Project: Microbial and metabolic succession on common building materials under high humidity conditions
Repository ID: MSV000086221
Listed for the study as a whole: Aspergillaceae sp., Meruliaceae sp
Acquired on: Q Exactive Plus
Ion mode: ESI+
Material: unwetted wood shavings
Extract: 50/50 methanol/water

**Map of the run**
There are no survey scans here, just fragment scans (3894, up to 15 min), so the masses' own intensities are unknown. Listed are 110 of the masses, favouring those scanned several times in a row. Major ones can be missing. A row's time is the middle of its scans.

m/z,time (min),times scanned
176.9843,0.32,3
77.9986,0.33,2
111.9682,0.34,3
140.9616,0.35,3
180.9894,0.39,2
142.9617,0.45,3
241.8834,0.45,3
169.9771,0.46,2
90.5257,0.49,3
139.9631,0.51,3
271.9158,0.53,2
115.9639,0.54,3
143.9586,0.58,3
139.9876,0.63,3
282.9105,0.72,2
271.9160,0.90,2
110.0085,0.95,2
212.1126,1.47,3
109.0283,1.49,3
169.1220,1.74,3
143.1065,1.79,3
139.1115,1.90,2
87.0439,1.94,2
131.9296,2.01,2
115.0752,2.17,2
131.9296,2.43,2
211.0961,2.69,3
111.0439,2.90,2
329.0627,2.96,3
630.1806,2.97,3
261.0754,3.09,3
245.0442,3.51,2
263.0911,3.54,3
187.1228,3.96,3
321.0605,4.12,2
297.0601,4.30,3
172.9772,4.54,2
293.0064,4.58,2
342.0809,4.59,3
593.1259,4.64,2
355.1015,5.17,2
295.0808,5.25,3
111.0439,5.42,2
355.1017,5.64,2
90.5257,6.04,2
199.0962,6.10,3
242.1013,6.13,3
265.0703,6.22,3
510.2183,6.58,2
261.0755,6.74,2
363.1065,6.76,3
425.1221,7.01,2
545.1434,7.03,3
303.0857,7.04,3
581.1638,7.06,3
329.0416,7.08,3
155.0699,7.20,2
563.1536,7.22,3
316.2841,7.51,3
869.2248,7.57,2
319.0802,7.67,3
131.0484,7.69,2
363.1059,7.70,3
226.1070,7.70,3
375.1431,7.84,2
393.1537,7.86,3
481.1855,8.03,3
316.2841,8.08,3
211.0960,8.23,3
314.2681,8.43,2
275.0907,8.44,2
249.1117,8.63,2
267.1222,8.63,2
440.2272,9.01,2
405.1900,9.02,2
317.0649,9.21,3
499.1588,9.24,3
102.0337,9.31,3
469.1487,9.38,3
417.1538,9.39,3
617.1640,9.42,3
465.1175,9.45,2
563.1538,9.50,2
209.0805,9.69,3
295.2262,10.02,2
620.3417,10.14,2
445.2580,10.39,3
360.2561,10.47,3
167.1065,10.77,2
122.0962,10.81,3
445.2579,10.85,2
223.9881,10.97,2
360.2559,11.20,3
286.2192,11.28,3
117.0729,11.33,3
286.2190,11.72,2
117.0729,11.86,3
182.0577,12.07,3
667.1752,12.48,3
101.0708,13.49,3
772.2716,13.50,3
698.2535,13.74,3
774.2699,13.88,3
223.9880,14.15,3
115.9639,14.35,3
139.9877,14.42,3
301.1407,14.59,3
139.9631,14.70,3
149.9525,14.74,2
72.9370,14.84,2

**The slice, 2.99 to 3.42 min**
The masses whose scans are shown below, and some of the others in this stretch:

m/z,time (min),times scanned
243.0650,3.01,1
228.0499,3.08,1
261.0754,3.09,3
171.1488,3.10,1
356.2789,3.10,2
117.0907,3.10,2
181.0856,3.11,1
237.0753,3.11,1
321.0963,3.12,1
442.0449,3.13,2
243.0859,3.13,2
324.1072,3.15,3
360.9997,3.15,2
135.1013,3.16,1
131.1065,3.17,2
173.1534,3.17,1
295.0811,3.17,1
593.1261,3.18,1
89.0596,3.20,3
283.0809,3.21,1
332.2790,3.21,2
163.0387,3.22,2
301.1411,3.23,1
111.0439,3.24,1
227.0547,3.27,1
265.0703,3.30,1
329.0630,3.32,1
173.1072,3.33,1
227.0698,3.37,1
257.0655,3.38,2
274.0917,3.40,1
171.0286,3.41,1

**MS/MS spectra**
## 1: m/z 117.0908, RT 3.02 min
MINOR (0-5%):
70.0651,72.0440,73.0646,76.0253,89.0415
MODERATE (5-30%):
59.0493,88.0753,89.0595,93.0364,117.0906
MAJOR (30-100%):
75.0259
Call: Ion formula probably C6H13O2+. This scan alone may not settle the call. Much of the strong signal is not assigned to this ion.

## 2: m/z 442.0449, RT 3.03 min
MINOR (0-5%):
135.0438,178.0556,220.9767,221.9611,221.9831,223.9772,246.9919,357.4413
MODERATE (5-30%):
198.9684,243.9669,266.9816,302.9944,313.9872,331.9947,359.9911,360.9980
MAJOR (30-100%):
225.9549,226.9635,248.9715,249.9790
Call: Likely inorganic or metal-containing ion.

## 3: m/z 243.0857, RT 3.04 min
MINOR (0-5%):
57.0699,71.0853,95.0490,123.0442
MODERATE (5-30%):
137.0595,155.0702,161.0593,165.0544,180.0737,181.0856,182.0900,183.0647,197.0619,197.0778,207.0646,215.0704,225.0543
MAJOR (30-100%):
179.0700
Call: C11H15O6+; most likely C11H14O6 as [M+H]+. No structure assigned.
Peak formulas, by exact mass: 57.0699: C4H9+ | 71.0853: C5H11+ | 123.0442: C7H7O2+ | 137.0595: C8H9O2+ | 155.0702: C8H11O3+ (loss of C3H4O3) | 161.0593: C10H9O2+ | 165.0544: C9H9O3+ (loss of C2H6O3) | 179.0700: C10H11O3+ (loss of CH2O2 + H2O) | 181.0856: C10H13O3+ (loss of CH2O3) | 183.0647: C9H11O4+ (loss of C2H4O2) | 207.0646: C11H11O4+ (loss of 2 H2O)

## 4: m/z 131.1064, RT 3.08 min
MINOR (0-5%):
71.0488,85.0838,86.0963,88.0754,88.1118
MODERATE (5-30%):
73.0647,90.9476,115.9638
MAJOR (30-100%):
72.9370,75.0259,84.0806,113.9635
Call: By mass alone: 84.0806 C5H10N+, 73.0647 C4H9O+.

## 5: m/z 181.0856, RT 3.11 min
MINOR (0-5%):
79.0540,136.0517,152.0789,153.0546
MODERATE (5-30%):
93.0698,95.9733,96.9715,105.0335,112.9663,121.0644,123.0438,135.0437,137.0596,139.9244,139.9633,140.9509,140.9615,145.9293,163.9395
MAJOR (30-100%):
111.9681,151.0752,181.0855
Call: C10H13O3+; most likely C10H12O3 as [M+H]+. No structure assigned.

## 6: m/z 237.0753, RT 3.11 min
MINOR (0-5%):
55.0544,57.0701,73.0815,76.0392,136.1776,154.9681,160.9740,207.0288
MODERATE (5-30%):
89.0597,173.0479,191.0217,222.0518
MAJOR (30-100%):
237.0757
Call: C12H13O5+; most likely C12H12O5 as [M+H]+. No structure assigned.
Peak formulas, by exact mass: 55.0544: C4H7+ | 57.0701: C4H9+ | 89.0597: C4H9O2+ | 207.0288: C10H7O5+ (loss of C2H6) | 222.0518: C11H10O5+• | 237.0757: C12H13O5+ (precursor)

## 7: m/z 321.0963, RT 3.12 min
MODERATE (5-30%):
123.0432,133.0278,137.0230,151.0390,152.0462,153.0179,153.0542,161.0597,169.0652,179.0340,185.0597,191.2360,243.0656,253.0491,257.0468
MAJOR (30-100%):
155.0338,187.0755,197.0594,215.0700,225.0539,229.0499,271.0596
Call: C16H17O7+; most likely C16H16O7 as [M+H]+. No structure assigned.
Peak formulas, by exact mass: 123.0432: C7H7O2+ | 133.0278: C8H5O2+ | 137.0230: C7H5O3+ | 151.0390: C8H7O3+ | 153.0179: C7H5O4+ | 153.0542: C8H9O3+ | 155.0338: C7H7O4+ | 161.0597: C10H9O2+ | 169.0652: C12H9O+ | 179.0340: C9H7O4+ | 185.0597: C12H9O2+ | 187.0755: C12H11O2+ | 197.0594: C13H9O2+ | 215.0700: C13H11O3+ | 225.0539: C14H9O3+ | 229.0499: C13H9O4+ (loss of C3H8O3) | 243.0656: C14H11O4+ (loss of C2H6O3) | 253.0491: C15H9O4+ | 271.0596: C15H11O5+

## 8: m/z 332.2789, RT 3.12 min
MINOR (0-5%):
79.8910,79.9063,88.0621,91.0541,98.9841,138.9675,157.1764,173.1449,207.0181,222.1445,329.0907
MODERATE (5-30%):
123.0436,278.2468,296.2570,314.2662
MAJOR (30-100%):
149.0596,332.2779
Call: Precursor loses 2 H2O to 296.2570, 3 H2O to 278.2468. By mass alone: 123.0436 C7H7O2+, 91.0541 C7H7+.

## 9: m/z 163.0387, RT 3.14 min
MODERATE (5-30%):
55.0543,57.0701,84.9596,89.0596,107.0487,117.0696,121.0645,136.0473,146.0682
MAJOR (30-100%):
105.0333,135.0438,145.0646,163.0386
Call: Ion formula C9H7O3+; adduct and structure open.

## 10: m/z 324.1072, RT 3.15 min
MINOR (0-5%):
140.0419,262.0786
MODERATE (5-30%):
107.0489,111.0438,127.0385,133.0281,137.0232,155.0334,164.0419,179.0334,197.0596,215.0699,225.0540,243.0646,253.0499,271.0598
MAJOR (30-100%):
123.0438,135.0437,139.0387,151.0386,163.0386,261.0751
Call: C15H18NO7+; most likely C15H14O7 as [M+NH4]+. No structure assigned.
Peak formulas, by exact mass: 107.0489: C7H7O+ | 111.0438: C6H7O2+ | 123.0438: C7H7O2+ | 127.0385: C6H7O3+ | 133.0281: C8H5O2+ | 135.0437: C8H7O2+ | 137.0232: C7H5O3+ | 139.0387: C7H7O3+ | 151.0386: C8H7O3+ | 155.0334: C7H7O4+ | 163.0386: C9H7O3+ | 179.0334: C9H7O4+ | 197.0596: C13H9O2+ | 215.0699: C13H11O3+ | 225.0540: C14H9O3+ | 243.0646: C14H11O4+ | 253.0499: C15H9O4+ | 261.0751: C14H13O5+ (loss of CH5NO2) | 271.0598: C15H11O5+ (loss of 2 H2O + NH3)

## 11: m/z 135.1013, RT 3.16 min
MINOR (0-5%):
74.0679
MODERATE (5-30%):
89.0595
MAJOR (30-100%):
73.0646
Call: Likely 2-(2-Ethoxyethoxy)ethanol, CCOCCOCCO (C6H14O3, [M+H]+).
Peak formulas, by exact mass: 73.0646: C4H9O+ from *CCOCC | 89.0595: C4H9O2+ (loss of C2H6O)
Structure candidates for C6H14O3 [M+H]+, most likely first: 2-(2-Ethoxyethoxy)ethanol, CCOCCOCCO 80% | not listed 20%

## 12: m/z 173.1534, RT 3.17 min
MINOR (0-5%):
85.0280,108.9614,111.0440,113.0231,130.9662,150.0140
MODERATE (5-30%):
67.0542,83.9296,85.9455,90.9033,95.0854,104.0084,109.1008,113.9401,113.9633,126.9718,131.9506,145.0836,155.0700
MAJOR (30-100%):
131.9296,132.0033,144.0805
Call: C10H21O2+; most likely C10H20O2 as [M+H]+. No structure assigned. Much of the strong signal is not assigned to this ion.

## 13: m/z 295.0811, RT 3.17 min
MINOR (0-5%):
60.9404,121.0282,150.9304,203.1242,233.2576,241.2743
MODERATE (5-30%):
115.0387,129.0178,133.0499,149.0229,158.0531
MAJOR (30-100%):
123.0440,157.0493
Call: Ion formula probably C14H15O7+.
Peak formulas, by exact mass: 115.0387: C5H7O3+ | 123.0440: C7H7O2+ | 129.0178: C5H5O4+ | 133.0499: C5H9O4+ | 149.0229: C8H5O3+ | 157.0493: C7H9O4+

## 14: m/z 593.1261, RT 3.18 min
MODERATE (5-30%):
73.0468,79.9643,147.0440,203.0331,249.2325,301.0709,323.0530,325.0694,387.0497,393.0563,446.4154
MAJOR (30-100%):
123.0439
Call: Formula candidates: C28H26NaO13+, score 0.58. If right, neutral C28H26O13, [M+Na]+. Under C28H26NaO13+: fragments: 393.0563 C19H14NaO8+, 325.0694 C18H13O6+, 323.0530 C16H12NaO6+, 301.0709 C16H13O6+, 203.0331 C11H7O4+, 147.0440 C9H7O2+, 123.0439 C7H7O2+.

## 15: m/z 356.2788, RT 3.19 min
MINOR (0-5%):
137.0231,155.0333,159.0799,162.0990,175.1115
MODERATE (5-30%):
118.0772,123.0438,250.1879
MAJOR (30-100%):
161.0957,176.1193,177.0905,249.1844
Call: Ion formula probably C20H38NO4+.
Peak formulas, by exact mass: 118.0772: C9H10+• | 123.0438: C7H7O2+ | 161.0957: C11H13O+ | 176.1193: C12H16O+• | 177.0905: C11H13O2+

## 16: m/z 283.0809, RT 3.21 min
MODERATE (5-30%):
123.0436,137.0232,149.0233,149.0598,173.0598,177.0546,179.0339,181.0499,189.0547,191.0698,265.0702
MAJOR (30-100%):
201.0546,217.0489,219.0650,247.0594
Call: C13H15O7+; most likely C13H14O7 as [M+H]+. No structure assigned.
Peak formulas, by exact mass: 123.0436: C7H7O2+ | 137.0232: C7H5O3+ | 149.0233: C8H5O3+ | 149.0598: C9H9O2+ | 173.0598: C11H9O2+ | 177.0546: C10H9O3+ | 179.0339: C9H7O4+ | 181.0499: C9H9O4+ | 189.0547: C11H9O3+ (loss of C2H6O4) | 191.0698: C11H11O3+ (loss of C2H4O4) | 201.0546: C12H9O3+ | 217.0489: C12H9O4+ | 219.0650: C12H11O4+ (loss of CH2O2 + H2O) | 247.0594: C13H11O5+ (loss of 2 H2O) | 265.0702: C13H13O6+ (loss of H2O)
Structure candidates for C13H14O7 [M+H]+, most likely first: COc1cc(O)c2c(c1)C(O)C1(CO)OC1(CO)C2=O 8% | O=C(CO)CC1(O)CC(=O)c2c(O)cc(O)cc2C1O (in silico) 4% | not listed 88%

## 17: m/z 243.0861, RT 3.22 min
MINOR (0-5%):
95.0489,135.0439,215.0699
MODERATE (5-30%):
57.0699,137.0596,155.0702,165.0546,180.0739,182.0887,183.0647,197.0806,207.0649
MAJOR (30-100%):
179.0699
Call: C11H15O6+; most likely C11H14O6 as [M+H]+. No structure assigned.
Peak formulas, by exact mass: 57.0699: C4H9+ | 95.0489: C6H7O+ | 137.0596: C8H9O2+ | 155.0702: C8H11O3+ (loss of C3H4O3) | 165.0546: C9H9O3+ (loss of C2H6O3) | 179.0699: C10H11O3+ (loss of CH2O2 + H2O) | 183.0647: C9H11O4+ (loss of C2H4O2) | 197.0806: C10H13O4+ (loss of CH2O2) | 207.0649: C11H11O4+ (loss of 2 H2O)

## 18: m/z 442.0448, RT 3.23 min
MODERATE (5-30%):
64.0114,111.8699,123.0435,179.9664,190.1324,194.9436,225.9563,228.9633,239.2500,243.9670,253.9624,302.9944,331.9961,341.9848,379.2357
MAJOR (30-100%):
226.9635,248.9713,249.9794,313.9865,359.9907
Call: Likely inorganic or metal-containing ion.

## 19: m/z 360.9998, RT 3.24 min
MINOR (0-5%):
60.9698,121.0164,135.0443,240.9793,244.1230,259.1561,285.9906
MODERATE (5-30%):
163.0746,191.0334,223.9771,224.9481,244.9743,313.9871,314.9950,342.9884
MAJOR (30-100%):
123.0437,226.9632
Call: By mass alone: 123.0437 C7H7O2+. Formula candidates: C16H12Cl2NaO4+, score 0.18.

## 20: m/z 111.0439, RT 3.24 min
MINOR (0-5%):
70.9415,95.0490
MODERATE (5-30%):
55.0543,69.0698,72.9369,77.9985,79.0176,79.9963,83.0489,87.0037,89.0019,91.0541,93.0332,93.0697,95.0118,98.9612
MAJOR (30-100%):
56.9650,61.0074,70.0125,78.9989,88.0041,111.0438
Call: Ion formula C6H7O2+; adduct and structure open. May be an in-source fragment. Much of the strong signal is not assigned to this ion.

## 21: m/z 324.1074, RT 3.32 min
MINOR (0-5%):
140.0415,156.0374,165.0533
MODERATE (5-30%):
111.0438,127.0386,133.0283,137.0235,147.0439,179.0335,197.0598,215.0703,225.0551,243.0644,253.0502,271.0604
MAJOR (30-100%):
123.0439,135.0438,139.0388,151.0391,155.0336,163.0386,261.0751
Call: C15H18NO7+; most likely C15H14O7 as [M+NH4]+. No structure assigned.
Peak formulas, by exact mass: 111.0438: C6H7O2+ | 123.0439: C7H7O2+ | 127.0386: C6H7O3+ | 133.0283: C8H5O2+ | 135.0438: C8H7O2+ | 137.0235: C7H5O3+ | 139.0388: C7H7O3+ | 147.0439: C9H7O2+ | 151.0391: C8H7O3+ | 155.0336: C7H7O4+ | 163.0386: C9H7O3+ | 179.0335: C9H7O4+ | 197.0598: C13H9O2+ | 215.0703: C13H11O3+ | 225.0551: C14H9O3+ | 243.0644: C14H11O4+ | 253.0502: C15H9O4+ | 261.0751: C14H13O5+ (loss of CH5NO2) | 271.0604: C15H11O5+ (loss of 2 H2O + NH3)

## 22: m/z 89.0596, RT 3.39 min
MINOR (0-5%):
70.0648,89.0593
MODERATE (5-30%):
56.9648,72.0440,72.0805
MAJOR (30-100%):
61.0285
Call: Ion formula C4H9O2+; adduct and structure open. May be an in-source fragment.
Peak formulas, by exact mass: 61.0285: C2H5O2+ (loss of C2H4) | 89.0593: C4H9O2+ (precursor)

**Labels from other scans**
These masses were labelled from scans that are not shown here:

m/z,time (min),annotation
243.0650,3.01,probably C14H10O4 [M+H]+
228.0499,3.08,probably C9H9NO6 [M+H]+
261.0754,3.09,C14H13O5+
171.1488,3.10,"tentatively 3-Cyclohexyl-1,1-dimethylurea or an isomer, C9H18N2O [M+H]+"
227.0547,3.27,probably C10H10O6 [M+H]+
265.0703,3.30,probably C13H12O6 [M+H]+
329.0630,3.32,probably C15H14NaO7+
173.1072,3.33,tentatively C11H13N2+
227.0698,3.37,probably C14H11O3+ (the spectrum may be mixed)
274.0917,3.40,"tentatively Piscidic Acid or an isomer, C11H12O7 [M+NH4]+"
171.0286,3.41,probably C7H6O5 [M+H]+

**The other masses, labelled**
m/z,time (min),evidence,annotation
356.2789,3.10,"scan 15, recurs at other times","tentatively C20H38NO4+ (perhaps background, or a peak's tail)"
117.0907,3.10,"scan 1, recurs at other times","tentatively C6H13O2+ (the spectrum may be mixed) (perhaps background, or a peak's tail)"
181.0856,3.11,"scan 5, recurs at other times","probably C10H12O3 [M+H]+ (perhaps background, or a peak's tail)"
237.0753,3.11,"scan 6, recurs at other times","probably C12H12O5 [M+H]+ (perhaps background, or a peak's tail)"
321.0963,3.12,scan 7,probably C16H16O7 [M+H]+
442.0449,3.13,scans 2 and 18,probably an inorganic or metal-containing ion
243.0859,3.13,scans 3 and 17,probably C11H14O6 [M+H]+
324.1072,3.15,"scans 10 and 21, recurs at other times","probably C15H14O7 [M+NH4]+ (perhaps background, or a peak's tail)"
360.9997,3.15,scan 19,unassigned
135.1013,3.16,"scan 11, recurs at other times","likely 2-(2-Ethoxyethoxy)ethanol, C6H14O3 [M+H]+, usually a lab contaminant (perhaps background, or a peak's tail)"
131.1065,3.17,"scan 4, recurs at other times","unassigned (perhaps background, or a peak's tail)"
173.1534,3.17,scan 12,probably C10H20O2 [M+H]+ (the spectrum may be mixed)
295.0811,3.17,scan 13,tentatively C14H15O7+
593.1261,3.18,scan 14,unassigned
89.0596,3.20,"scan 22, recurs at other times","C4H9O2+ (perhaps background, or a peak's tail)"
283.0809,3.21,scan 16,probably C13H14O7 [M+H]+
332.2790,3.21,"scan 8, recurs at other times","unassigned (perhaps background, or a peak's tail)"
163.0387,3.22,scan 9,probably C9H7O3+
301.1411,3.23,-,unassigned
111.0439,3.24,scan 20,probably C6H7O2+ (the spectrum may be mixed)
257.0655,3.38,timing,probably [M+H]+ of the molecule that gives 274.0917 (tentatively Piscidic Acid or an isomer)

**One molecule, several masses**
- At 3.40 min, 2 masses probably come from one molecule, tentatively Piscidic Acid or an isomer (C11H12O7): 274.0917 [M+NH4]+ and 257.0655 [M+H]+.